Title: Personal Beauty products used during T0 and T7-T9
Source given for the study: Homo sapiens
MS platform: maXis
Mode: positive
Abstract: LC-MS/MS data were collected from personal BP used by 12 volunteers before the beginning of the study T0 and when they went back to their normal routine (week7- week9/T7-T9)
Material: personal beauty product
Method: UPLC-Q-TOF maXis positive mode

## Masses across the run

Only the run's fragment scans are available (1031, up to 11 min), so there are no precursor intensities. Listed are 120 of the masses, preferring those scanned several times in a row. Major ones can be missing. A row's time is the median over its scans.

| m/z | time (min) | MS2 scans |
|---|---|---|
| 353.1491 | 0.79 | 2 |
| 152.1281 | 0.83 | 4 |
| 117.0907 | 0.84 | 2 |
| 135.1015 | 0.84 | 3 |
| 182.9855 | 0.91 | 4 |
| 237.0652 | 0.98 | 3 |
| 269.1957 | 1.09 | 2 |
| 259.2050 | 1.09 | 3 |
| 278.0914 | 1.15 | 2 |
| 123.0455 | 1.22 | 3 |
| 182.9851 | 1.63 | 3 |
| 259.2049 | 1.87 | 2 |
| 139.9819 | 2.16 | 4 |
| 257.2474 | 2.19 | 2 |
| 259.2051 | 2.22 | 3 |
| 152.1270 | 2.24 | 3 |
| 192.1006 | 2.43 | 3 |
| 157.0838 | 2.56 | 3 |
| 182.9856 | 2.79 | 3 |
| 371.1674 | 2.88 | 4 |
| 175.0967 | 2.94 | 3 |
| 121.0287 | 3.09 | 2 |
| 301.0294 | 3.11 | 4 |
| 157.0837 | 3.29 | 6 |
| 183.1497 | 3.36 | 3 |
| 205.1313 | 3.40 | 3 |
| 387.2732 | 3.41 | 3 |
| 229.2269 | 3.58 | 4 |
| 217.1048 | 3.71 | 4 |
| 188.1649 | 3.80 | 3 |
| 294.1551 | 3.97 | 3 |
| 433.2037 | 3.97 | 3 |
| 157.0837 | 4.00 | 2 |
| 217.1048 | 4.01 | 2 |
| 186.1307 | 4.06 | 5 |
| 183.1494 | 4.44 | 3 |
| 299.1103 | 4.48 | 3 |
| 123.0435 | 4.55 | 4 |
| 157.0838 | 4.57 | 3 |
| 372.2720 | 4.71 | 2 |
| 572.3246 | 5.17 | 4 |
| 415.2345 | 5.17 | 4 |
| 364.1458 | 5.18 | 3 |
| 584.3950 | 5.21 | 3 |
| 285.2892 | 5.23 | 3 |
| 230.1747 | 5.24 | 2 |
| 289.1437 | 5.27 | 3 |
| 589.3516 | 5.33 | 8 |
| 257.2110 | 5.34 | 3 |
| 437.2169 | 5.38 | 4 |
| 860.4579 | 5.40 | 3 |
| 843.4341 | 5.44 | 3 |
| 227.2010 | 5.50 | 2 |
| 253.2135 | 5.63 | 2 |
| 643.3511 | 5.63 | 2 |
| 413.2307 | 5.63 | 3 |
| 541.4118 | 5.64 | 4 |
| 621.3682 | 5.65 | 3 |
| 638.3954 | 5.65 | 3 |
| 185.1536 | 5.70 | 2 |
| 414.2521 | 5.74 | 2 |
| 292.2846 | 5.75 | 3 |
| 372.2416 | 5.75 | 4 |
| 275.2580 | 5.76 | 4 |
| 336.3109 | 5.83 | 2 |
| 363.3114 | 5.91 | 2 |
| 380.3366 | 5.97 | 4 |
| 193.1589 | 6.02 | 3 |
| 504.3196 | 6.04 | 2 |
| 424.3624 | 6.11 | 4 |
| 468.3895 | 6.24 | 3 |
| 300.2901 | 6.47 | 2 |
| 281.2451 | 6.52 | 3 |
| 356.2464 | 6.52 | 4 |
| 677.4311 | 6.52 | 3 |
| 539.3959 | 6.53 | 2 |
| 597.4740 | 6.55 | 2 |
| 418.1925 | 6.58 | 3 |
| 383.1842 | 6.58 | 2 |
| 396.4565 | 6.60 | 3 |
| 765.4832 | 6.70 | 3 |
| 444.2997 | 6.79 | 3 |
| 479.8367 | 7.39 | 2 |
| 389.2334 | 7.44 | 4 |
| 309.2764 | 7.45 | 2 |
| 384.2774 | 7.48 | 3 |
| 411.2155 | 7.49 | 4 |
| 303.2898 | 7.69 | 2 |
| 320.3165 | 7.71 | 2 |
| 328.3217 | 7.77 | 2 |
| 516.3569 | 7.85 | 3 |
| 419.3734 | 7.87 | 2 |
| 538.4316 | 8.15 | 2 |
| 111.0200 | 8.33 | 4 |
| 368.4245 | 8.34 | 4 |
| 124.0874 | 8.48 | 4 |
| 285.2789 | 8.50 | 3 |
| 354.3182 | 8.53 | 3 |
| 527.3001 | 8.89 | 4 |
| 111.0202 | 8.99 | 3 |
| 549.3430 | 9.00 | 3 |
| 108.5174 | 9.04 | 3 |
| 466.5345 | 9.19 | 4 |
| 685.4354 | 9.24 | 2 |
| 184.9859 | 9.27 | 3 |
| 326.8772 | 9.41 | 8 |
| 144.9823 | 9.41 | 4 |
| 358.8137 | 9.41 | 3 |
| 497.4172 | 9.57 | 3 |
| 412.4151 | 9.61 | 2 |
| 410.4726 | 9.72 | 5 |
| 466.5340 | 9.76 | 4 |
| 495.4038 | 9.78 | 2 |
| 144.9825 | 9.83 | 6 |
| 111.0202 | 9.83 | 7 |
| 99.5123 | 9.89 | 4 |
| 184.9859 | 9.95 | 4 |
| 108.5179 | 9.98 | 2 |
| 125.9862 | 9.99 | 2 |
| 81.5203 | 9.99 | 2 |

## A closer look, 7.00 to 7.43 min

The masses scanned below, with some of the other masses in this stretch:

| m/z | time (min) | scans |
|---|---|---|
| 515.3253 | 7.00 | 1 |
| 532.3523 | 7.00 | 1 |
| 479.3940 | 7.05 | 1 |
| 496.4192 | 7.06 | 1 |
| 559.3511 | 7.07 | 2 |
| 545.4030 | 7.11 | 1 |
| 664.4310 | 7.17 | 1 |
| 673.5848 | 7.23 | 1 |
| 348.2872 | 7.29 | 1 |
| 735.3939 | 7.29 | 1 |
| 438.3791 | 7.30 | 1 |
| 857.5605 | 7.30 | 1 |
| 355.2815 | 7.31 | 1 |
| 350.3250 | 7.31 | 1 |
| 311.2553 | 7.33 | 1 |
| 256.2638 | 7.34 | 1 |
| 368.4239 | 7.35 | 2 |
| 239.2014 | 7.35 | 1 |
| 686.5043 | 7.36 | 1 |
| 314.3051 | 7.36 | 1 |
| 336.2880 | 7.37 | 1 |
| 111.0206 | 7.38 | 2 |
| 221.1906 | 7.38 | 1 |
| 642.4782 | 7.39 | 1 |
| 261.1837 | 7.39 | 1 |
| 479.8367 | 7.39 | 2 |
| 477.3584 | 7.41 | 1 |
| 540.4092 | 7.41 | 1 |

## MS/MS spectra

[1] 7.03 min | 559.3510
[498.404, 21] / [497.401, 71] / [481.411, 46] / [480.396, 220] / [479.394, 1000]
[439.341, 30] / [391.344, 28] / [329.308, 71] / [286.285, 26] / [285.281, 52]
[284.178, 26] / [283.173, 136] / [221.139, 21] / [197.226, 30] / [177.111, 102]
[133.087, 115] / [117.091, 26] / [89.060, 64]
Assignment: [M+H]+ of C26H54O10S; a weak lead is CCCCCCCCCCCCCCOCCOCCOCCOCCOCCOCCOS(=O)(=O)O or something close to it.
Peak formulas, by exact mass: 89.060: C4H9O2+; 177.111: C8H17O4+; 329.308: C20H41O3+; 479.394: C26H55O7+ loss of SO3

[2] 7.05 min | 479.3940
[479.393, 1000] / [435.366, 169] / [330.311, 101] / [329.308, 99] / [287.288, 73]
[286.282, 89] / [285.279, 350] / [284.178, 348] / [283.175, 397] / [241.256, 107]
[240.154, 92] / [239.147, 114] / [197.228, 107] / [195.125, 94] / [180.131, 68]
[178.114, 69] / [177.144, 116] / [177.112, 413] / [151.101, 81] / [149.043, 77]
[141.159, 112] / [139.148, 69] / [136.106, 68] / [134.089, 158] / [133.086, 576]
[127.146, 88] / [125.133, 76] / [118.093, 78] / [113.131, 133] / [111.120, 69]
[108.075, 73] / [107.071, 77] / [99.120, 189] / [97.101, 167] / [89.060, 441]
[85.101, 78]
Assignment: [M+H]+ of C26H54O7; a weak lead is 3,6,9,12,15,18-Hexaoxadotriacontan-1-ol, CCCCCCCCCCCCCCOCCOCCOCCOCCOCCOCCO or something close to it.
Candidates for C26H54O7 [M+H]+, with the chance of each: 3,6,9,12,15,18-Hexaoxadotriacontan-1-ol, CCCCCCCCCCCCCCOCCOCCOCCOCCOCCOCCO (38%); something else (62%)
Peak formulas, by exact mass: 85.101: C6H13+; 97.101: C7H13+; 107.071: C4H11O3+; 113.131: C8H17+; 125.133: C9H17+; 139.148: C10H19+; 239.147: C10H23O6+; 283.175: C12H27O7+; 285.279: C18H37O2+; 435.366: C24H51O6+ loss of C2H4O; 479.393: C26H55O7+ precursor

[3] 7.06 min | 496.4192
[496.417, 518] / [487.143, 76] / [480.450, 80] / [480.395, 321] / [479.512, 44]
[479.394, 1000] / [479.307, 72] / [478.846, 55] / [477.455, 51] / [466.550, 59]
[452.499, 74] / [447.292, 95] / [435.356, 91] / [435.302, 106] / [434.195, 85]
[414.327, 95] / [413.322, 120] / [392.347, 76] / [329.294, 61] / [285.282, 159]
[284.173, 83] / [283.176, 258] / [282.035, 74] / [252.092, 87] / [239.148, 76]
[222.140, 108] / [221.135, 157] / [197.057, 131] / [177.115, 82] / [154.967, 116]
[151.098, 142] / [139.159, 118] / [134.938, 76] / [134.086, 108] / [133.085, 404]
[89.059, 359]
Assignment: Appears at about the same time as scan 2, and together they fit one molecule, C26H54O7, as [M+H]+ there and [M+NH4]+ here. So this ion is probably C26H58NO7+.
Candidates for C26H54O7 [M+NH4]+, with the chance of each: 3,6,9,12,15,18-Hexaoxadotriacontan-1-ol, CCCCCCCCCCCCCCOCCOCCOCCOCCOCCOCCO (38%); something else (62%)
Peak formulas, by exact mass: 239.148: C10H23O6+; 283.176: C12H27O7+; 284.173: C11H26NO7+; 479.394: C26H55O7+ loss of NH3; 496.417: C26H58NO7+ precursor

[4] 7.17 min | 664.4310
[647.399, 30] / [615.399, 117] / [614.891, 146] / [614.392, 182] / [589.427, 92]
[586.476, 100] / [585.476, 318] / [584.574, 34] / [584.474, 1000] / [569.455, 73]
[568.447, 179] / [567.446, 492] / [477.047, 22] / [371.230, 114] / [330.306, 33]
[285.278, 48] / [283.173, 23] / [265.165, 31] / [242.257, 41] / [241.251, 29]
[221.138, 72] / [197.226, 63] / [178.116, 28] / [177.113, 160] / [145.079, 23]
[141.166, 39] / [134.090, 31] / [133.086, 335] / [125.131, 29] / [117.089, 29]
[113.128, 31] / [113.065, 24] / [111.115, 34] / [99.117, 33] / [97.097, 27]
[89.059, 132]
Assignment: Ion formula probably C30H66NO12S+.

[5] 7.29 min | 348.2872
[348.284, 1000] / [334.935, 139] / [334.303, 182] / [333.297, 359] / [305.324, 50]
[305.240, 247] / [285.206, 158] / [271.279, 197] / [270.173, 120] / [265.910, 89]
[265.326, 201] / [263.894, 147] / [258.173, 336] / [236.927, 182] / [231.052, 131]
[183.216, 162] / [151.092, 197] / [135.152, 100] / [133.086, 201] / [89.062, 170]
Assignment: Ion formula C20H39NNaO2+; adduct and structure open. Another ion of the same compound would help confirm this. Much of the strong signal is not assigned to this ion.

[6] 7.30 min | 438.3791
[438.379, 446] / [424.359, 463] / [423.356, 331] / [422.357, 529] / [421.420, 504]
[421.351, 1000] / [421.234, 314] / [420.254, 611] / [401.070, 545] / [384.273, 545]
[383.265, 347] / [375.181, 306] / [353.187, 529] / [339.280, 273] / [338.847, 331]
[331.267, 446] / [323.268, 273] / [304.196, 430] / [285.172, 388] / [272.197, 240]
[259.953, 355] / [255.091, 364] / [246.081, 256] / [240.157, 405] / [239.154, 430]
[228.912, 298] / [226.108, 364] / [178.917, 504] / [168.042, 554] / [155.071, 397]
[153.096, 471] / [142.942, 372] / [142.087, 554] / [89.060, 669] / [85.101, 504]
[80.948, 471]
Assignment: Ion formula probably C23H52NO6+. Another ion of the same compound would help confirm this. Much of the strong signal is not assigned to this ion.

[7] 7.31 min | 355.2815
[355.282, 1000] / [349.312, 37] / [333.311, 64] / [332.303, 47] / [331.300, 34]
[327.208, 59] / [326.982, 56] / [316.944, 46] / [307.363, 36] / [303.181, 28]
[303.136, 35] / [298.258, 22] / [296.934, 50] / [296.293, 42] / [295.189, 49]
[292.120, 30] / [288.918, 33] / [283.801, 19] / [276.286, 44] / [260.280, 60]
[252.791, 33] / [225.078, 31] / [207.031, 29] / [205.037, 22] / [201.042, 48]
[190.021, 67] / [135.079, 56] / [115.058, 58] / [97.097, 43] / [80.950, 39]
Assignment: Ion formula probably C21H39O4+. A better scan would help confirm this.

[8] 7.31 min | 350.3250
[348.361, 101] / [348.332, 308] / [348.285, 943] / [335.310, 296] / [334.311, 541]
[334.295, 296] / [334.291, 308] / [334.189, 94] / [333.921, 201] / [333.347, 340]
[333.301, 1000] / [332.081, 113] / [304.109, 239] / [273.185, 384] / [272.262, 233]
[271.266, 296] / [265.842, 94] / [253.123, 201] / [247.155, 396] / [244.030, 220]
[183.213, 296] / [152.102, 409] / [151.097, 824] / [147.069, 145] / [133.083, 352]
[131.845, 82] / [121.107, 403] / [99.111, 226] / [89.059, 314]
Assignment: Ion formula C19H44NO4+; adduct and structure open. A better scan would help confirm this. Much of the strong signal is not assigned to this ion.

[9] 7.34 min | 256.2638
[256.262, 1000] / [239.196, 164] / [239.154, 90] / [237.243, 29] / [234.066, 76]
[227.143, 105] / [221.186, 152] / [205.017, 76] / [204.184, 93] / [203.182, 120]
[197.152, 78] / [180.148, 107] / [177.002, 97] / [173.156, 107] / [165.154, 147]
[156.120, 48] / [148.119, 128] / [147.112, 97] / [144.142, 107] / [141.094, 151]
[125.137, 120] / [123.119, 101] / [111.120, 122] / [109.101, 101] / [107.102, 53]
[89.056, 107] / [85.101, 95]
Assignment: Ion formula probably C16H34NO+. Much of the strong signal is not assigned to this ion.

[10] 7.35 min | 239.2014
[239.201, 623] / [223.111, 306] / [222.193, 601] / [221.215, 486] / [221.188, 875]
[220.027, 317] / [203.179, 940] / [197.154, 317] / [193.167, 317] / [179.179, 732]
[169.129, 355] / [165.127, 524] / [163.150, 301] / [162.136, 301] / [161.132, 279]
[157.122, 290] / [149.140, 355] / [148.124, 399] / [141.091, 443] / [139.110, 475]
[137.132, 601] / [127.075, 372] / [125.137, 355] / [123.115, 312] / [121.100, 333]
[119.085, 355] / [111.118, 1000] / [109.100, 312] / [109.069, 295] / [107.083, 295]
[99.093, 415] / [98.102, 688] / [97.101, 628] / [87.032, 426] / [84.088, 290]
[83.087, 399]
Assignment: Ion formula C15H27O2+; adduct and structure open.

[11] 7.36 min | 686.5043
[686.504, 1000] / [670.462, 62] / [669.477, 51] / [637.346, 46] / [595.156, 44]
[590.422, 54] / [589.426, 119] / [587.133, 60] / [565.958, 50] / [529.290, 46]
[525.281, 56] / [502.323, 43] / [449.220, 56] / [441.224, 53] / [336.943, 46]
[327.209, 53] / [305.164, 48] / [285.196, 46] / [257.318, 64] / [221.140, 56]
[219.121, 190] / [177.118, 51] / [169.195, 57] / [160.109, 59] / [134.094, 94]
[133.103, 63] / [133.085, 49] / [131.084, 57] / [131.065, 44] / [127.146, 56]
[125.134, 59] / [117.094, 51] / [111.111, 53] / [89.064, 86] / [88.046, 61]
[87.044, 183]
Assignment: Precursor loses NH3 to 669.477. By mass alone: 169.195 C12H25+, 87.044 C4H7O2+. No formula scored well. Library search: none.

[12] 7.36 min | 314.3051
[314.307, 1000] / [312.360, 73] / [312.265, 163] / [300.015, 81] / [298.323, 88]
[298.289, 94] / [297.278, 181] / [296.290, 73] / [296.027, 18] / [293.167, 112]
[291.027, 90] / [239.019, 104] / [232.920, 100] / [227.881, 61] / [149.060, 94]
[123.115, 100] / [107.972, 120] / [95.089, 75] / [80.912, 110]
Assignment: Ion formula C19H40NO2+; adduct and structure open.

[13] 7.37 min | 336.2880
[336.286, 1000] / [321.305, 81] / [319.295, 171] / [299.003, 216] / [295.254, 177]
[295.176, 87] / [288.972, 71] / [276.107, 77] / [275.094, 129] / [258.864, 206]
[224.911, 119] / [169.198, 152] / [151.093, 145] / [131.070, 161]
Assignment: Ion formula probably C19H39NNaO2+. Another ion of the same compound would help confirm this.

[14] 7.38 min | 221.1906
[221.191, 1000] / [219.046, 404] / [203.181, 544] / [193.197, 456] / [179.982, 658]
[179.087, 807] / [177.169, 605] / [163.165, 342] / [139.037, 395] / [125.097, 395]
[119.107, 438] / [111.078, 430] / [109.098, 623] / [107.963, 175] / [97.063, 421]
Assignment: Ion formula probably C15H25O+. Much of the strong signal is not assigned to this ion.

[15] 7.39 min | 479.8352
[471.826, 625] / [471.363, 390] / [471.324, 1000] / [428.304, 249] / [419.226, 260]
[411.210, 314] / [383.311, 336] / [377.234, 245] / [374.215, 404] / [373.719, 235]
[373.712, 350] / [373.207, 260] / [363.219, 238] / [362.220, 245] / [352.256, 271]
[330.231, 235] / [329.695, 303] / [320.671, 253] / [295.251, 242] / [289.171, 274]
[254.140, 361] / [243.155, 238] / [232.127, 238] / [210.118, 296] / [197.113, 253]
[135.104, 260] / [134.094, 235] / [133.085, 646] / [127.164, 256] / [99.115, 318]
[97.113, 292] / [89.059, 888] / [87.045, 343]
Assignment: By mass alone: 89.059 C4H9O2+, 87.045 C4H7O2+. No formula scored well. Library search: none.

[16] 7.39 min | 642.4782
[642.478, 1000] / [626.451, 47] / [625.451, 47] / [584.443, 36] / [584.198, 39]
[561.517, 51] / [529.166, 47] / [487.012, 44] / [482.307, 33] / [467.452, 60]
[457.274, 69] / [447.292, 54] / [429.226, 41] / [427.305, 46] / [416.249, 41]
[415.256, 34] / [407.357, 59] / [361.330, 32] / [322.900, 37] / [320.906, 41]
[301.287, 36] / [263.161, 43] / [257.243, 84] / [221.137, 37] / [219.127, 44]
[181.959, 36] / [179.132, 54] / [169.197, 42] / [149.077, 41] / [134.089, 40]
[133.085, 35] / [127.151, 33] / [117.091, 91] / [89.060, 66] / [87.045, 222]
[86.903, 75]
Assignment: Precursor loses NH3 to 625.451. By mass alone: 89.060 C4H9O2+, 87.045 C4H7O2+. No formula scored well. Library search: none.

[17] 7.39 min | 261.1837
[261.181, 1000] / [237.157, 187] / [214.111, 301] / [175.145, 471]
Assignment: Ion formula C15H26NaO2+; adduct and structure open. Another ion of the same compound would help confirm this.

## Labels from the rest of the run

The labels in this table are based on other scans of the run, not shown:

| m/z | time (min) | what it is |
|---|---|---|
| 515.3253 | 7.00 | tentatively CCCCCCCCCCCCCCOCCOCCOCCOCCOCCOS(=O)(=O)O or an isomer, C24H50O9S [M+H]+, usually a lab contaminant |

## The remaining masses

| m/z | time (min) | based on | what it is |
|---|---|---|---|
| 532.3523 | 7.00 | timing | probably [M+NH4]+ of the molecule that gives 515.3253 (tentatively CCCCCCCCCCCCCCOCCOCCOCCOCCOCCOS(=O)(=O)O or an isomer), usually a lab contaminant |
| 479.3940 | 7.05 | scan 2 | tentatively 3,6,9,12,15,18-Hexaoxadotriacontan-1-ol or an isomer, C26H54O7 [M+H]+, usually a lab contaminant |
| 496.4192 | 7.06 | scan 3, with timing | probably [M+NH4]+ of the molecule that gives 479.3940 (tentatively 3,6,9,12,15,18-Hexaoxadotriacontan-1-ol or an isomer), usually a lab contaminant |
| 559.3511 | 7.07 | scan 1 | tentatively CCCCCCCCCCCCCCOCCOCCOCCOCCOCCOCCOS(=O)(=O)O or an isomer, C26H54O10S [M+H]+, usually a lab contaminant |
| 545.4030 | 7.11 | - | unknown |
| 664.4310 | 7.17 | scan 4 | tentatively C30H66NO12S+ |
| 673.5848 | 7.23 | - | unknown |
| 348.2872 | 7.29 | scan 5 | probably C20H39NNaO2+ (the spectrum may be mixed) |
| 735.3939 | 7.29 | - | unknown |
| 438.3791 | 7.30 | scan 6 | tentatively C23H52NO6+ (the spectrum may be mixed) |
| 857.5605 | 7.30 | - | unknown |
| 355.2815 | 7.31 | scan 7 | tentatively C21H39O4+ |
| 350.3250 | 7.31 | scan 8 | probably C19H44NO4+ (the spectrum may be mixed) |
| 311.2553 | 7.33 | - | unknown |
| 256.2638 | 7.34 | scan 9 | tentatively C16H34NO+ (the spectrum may be mixed) |
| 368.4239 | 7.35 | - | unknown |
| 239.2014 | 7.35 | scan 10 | probably C15H27O2+ |
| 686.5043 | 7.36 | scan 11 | unknown |
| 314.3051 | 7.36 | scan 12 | probably C19H40NO2+ |
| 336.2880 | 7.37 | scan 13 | tentatively C19H39NNaO2+ |
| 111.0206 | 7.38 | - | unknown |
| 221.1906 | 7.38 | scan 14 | tentatively C15H25O+ (the spectrum may be mixed) |
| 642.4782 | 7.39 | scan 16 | unknown |
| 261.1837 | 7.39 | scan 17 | probably C15H26NaO2+ |
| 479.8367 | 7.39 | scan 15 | unknown |
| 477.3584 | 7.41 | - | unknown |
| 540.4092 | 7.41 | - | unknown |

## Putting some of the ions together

- At 7.00 min, 2 masses probably come from one molecule, tentatively CCCCCCCCCCCCCCOCCOCCOCCOCCOCCOS(=O)(=O)O or an isomer (C24H50O9S), usually a lab contaminant: 515.3253 [M+H]+ and 532.3523 [M+NH4]+.
- At 7.05 min, 2 masses probably come from one molecule, tentatively 3,6,9,12,15,18-Hexaoxadotriacontan-1-ol or an isomer (C26H54O7), usually a lab contaminant: 479.3940 [M+H]+ and 496.4192 [M+NH4]+.